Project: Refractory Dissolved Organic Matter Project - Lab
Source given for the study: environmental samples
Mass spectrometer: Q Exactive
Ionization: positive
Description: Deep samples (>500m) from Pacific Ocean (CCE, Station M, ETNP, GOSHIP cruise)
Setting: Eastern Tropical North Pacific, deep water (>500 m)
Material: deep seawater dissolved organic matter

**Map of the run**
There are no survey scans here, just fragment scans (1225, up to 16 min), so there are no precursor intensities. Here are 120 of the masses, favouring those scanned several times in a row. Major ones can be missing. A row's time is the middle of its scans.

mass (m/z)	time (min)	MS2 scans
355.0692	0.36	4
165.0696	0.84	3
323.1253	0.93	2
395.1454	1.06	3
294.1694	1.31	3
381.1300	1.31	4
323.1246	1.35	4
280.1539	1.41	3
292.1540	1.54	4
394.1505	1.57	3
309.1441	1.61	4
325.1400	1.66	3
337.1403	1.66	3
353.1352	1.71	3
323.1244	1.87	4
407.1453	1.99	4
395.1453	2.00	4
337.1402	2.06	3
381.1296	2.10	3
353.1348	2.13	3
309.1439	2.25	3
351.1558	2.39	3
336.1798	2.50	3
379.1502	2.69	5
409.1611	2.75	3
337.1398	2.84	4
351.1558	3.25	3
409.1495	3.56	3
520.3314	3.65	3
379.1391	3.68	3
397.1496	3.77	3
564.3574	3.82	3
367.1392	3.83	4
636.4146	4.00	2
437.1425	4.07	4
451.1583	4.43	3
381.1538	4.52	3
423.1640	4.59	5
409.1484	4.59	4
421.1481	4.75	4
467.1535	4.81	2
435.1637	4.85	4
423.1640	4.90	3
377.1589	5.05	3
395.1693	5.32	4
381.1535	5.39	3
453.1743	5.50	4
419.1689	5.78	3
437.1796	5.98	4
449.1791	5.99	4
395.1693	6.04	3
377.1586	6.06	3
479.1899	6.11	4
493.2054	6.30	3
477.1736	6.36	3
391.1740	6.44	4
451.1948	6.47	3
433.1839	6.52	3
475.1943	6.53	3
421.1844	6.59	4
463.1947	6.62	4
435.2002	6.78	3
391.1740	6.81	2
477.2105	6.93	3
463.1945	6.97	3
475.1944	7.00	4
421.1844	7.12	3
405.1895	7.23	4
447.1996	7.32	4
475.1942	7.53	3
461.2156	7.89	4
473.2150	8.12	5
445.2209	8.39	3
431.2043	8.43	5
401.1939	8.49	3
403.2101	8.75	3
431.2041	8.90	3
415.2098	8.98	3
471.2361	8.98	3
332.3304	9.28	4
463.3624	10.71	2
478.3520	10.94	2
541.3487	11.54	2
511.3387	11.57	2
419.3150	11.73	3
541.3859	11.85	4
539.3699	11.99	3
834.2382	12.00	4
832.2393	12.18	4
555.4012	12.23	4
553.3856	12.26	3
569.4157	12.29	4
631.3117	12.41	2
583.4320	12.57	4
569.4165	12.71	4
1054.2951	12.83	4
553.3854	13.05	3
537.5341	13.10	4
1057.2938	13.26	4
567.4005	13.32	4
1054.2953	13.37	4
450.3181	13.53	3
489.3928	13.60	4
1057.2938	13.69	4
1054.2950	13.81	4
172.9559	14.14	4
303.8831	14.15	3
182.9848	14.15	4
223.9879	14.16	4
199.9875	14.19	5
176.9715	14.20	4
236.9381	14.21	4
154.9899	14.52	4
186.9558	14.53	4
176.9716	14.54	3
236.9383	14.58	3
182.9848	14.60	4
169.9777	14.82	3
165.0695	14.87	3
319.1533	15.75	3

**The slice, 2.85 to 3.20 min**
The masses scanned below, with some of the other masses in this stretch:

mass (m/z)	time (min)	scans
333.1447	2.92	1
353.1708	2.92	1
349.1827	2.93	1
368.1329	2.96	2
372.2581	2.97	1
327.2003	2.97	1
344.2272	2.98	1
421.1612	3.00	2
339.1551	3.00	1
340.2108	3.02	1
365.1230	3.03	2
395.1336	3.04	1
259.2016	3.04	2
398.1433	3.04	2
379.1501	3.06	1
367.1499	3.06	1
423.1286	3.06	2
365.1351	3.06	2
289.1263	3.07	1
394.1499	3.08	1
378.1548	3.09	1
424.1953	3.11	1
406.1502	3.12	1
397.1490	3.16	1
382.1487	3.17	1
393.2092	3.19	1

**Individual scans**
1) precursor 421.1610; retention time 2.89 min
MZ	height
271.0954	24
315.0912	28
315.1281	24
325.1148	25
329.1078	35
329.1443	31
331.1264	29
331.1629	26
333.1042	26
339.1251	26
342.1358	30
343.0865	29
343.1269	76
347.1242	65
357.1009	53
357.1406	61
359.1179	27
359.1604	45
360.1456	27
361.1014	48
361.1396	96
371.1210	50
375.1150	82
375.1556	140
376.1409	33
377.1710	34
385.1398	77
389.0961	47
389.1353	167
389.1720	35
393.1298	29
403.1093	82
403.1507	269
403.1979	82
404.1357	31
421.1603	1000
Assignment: Ion formula probably C23H26NaO6+. A better scan would help confirm this. Estimated probability 0.73.
Peak formulas, by exact mass: 271.0954 C16H15O4+ loss of C7H11NaO2; 347.1242 C20H20NaO4+ loss of C3H6O2; 359.1604 C22H24NaO3+ loss of CH2O3; 361.1396 C21H22NaO4+ loss of C2H4O2; 375.1556 C22H24NaO4+ loss of CH2O2; 377.1710 C22H26NaO4+ loss of CO2; 389.1353 C22H22NaO5+ loss of CH4O; 393.1298 C21H22NaO6+ loss of C2H4; 403.1507 C23H24NaO5+ loss of H2O; 421.1603 C23H26NaO6+ (precursor)

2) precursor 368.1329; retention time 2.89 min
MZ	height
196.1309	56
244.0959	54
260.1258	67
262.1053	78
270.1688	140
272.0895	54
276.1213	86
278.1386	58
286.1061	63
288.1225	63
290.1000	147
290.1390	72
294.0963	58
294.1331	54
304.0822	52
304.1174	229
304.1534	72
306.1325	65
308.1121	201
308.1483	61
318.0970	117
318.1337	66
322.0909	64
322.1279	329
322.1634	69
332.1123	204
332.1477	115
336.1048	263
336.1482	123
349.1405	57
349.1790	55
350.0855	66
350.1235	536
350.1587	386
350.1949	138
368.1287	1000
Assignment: Likely metal adduct ion. A better scan would help confirm this. Estimated probability 0.52.

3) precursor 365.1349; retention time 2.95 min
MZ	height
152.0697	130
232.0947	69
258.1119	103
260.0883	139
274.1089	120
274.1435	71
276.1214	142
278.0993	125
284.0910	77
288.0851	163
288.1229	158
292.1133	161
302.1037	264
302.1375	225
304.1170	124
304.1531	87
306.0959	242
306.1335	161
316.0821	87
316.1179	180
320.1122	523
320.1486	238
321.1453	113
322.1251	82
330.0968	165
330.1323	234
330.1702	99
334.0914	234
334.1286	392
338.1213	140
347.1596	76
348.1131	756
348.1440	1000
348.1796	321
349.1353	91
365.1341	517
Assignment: Ion formula probably C17H21N2O7+. A better scan would help confirm this.

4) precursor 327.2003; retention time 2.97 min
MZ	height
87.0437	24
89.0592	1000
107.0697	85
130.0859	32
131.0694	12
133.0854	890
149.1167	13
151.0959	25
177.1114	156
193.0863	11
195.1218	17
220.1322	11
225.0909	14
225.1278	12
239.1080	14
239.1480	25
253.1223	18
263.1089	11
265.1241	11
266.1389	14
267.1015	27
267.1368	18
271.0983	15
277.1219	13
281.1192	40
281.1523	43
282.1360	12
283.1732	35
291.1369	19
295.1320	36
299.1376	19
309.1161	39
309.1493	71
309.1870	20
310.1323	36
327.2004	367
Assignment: The ion is C14H31O8+. Estimated probability 1.00.
Peak formulas, by exact mass: 89.0592 C4H9O2+; 107.0697 C4H11O3+; 133.0854 C6H13O3+ loss of C8H18O5; 177.1114 C8H17O4+ loss of C6H14O4; 327.2004 C14H31O8+ (precursor)

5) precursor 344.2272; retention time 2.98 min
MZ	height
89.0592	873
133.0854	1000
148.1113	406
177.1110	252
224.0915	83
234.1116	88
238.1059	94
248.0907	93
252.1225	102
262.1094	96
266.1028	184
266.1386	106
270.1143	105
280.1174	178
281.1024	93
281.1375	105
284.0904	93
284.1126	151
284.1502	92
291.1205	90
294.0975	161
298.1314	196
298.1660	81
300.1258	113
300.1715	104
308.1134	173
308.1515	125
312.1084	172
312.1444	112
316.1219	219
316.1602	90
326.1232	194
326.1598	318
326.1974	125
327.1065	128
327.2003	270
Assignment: The ion is C14H34NO8+.

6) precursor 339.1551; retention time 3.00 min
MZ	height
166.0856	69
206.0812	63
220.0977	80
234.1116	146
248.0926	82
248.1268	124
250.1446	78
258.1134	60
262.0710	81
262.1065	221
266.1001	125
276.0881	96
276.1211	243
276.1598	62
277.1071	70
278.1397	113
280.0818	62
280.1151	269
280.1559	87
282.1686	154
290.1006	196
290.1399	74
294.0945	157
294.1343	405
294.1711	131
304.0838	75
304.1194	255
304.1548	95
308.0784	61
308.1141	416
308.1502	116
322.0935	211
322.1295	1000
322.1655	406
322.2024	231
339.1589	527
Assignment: Likely metal adduct ion. Estimated probability 0.58.

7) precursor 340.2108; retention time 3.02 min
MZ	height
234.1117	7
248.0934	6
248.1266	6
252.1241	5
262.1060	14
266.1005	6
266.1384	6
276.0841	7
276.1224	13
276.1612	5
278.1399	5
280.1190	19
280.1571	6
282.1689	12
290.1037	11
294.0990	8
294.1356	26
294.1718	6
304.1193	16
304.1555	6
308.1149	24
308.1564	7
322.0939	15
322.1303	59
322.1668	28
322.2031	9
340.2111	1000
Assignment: Reads as calcium adduct ion (CaC12H34N3O5+). Estimated probability 0.52.

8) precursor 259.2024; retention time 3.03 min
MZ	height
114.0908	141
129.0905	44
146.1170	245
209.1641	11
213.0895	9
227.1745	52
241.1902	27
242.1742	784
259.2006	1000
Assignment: Ion C13H27N2O3+, likely [M+H]+ of C13H26N2O3; structure open. Estimated probability 1.00. Likely class: Fatty Acyls.
Peak formulas, by exact mass: 114.0908 C6H12NO+ loss of C7H15NO2; 129.0905 C7H13O2+ loss of C6H14N2O; 146.1170 C7H16NO2+ loss of C6H11NO; 227.1745 C12H23N2O2+ loss of CH4O; 242.1742 C13H24NO3+ loss of NH3; 259.2006 C13H27N2O3+ (precursor)
Structure candidates for C13H26N2O3 [M+H]+, most likely first: methyl 6-(6-aminohexanoylamino)hexanoate, COC(=O)CCCCCNC(=O)CCCCCN (in silico) 0.21; none of these 0.79

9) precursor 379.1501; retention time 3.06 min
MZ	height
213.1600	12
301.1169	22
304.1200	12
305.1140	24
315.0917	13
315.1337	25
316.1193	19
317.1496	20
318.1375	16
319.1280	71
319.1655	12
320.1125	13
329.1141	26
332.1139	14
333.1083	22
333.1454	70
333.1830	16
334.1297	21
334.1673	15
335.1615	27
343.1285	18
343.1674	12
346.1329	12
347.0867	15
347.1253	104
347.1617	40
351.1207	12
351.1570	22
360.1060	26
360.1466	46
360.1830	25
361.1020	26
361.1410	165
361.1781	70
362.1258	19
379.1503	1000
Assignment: Ion C21H24NaO5+, likely [M+Na]+ of C21H24O5; structure open. A better scan would help confirm this. Estimated probability 0.72.
Peak formulas, by exact mass: 305.1140 C18H18NaO3+ loss of C3H6O2; 315.1337 C20H20NaO2+ loss of CH2O2 + H2O; 317.1496 C20H22NaO2+ loss of CH2O3; 319.1280 C19H20NaO3+ loss of C2H4O2; 333.1083 C19H18NaO4+ loss of C2H6O; 333.1454 C20H22NaO3+ loss of CH2O2; 335.1615 C20H24NaO3+ loss of CO2; 347.1253 C20H20NaO4+ loss of CH4O; 361.1410 C21H22NaO4+ loss of H2O; 379.1503 C21H24NaO5+ (precursor)

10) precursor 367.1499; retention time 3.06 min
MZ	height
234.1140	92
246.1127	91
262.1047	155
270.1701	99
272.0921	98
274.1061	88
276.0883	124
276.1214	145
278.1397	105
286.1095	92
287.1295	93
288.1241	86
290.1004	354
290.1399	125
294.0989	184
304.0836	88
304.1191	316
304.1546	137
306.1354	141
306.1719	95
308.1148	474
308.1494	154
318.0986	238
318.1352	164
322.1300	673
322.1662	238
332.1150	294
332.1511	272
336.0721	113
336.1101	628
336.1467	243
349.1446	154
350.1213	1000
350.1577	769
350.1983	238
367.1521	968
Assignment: Ion formula probably C20H24NaO5+. A better scan would help confirm this.

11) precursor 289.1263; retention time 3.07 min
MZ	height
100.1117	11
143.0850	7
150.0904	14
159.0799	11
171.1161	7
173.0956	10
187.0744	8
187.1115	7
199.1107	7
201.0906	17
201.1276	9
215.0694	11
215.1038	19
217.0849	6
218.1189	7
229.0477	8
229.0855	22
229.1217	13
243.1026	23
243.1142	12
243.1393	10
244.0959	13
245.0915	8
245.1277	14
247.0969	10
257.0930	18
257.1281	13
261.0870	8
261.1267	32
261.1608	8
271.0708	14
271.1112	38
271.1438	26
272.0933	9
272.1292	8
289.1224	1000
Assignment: Fragments with one fitting formula: 171.1161 C13H15+, 150.0904 C9H12NO+, 143.0850 C11H11+, 100.1117 C6H14N+.

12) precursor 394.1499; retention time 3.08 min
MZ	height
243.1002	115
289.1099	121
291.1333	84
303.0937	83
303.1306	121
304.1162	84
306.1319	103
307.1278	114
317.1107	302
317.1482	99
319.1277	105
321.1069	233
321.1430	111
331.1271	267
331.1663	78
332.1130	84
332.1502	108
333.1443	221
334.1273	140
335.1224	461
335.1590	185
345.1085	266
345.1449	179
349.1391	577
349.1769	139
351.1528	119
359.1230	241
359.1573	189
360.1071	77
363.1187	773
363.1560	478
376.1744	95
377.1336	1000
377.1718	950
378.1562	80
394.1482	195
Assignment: Ion formula probably C19H24NO8+. A better scan would help confirm this. Some main peaks are unassigned, so the spectrum may be mixed.

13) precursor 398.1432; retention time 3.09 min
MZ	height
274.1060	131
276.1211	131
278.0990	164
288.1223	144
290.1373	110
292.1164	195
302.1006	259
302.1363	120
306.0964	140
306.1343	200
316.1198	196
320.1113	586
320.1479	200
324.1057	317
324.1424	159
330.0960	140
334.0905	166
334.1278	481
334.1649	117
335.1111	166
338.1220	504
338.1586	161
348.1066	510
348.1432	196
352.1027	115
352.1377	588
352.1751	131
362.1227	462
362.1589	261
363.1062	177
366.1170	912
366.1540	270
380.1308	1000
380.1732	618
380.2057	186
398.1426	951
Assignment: Ion formula probably C18H24NO9+. The call may need more than this one scan. Estimated probability 0.55.
Peak formulas, by exact mass: 274.1060 C15H16NO4+ loss of C3H8O5; 276.1211 C15H18NO4+ loss of C3H6O5; 288.1223 C16H18NO4+ loss of C2H6O5; 290.1373 C16H20NO4+ loss of C2H4O5; 292.1164 C15H18NO5+ loss of C3H6O4; 302.1006 C16H16NO5+; 302.1363 C17H20NO4+ loss of CH4O5; 306.0964 C15H16NO6+ loss of C3H8O3; 320.1113 C16H18NO6+ loss of C2H6O3; 320.1479 C17H22NO5+ loss of CH2O4; 324.1057 C15H18NO7+ loss of C3H6O2; 324.1424 C16H22NO6+ loss of C2H2O3; 330.0960 C17H16NO6+; 334.0905 C16H16NO7+; 334.1278 C17H20NO6+ loss of CH2O2 + H2O; 335.1111 C17H19O7+ loss of CH5NO2; 338.1220 C16H20NO7+ loss of C2H4O2; 348.1066 C17H18NO7+; 352.1377 C17H22NO7+ loss of CH2O2; 362.1227 C18H20NO7+ loss of 2 H2O; 363.1062 C18H19O8+ loss of H2O + NH3; 366.1170 C17H20NO8+ loss of CH4O; 380.1308 C18H22NO8+ loss of H2O; 398.1426 C18H24NO9+ (precursor)

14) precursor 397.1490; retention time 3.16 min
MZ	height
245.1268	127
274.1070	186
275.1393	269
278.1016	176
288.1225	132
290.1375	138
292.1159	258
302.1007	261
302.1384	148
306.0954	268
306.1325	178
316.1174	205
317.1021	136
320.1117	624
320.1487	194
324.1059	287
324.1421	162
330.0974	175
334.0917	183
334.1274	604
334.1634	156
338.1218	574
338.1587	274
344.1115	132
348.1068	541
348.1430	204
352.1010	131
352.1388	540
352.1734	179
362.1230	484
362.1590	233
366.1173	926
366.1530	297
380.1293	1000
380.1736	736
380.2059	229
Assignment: Likely metal adduct ion. A better scan would help confirm this. Estimated probability 0.68.

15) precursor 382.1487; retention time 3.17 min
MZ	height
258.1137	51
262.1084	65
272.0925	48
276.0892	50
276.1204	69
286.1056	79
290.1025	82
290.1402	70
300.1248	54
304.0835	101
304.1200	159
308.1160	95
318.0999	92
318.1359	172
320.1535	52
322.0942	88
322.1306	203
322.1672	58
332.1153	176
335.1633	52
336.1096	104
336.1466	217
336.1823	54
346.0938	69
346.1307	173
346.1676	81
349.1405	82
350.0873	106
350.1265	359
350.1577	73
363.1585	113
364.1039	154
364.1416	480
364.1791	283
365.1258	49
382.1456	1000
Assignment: Likely metal adduct ion. A better scan would help confirm this. Estimated probability 0.60.

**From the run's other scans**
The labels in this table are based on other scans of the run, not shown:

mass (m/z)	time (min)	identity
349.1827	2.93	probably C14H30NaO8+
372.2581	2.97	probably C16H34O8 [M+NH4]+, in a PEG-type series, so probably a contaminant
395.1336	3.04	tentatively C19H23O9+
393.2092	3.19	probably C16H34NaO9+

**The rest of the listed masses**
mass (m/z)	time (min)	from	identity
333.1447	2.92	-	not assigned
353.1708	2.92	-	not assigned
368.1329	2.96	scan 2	probably a metal adduct ion
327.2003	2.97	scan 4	C14H31O8+
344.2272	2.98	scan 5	probably C14H34NO8+
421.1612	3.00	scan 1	tentatively C23H26NaO6+
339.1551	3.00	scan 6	probably a metal adduct ion
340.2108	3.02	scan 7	probably a calcium adduct ion
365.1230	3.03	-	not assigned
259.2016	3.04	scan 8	probably C13H26N2O3 [M+H]+
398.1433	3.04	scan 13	tentatively C18H24NO9+
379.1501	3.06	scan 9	probably C21H24O5 [M+Na]+
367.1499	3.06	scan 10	tentatively C20H24NaO5+
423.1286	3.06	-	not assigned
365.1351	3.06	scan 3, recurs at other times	tentatively C17H21N2O7+ (perhaps background, or a peak's tail)
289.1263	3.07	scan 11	not assigned
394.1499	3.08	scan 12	tentatively C19H24NO8+ (the spectrum may be mixed)
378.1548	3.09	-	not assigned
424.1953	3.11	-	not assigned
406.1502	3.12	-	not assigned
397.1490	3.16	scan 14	probably a metal adduct ion
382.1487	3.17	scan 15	probably a metal adduct ion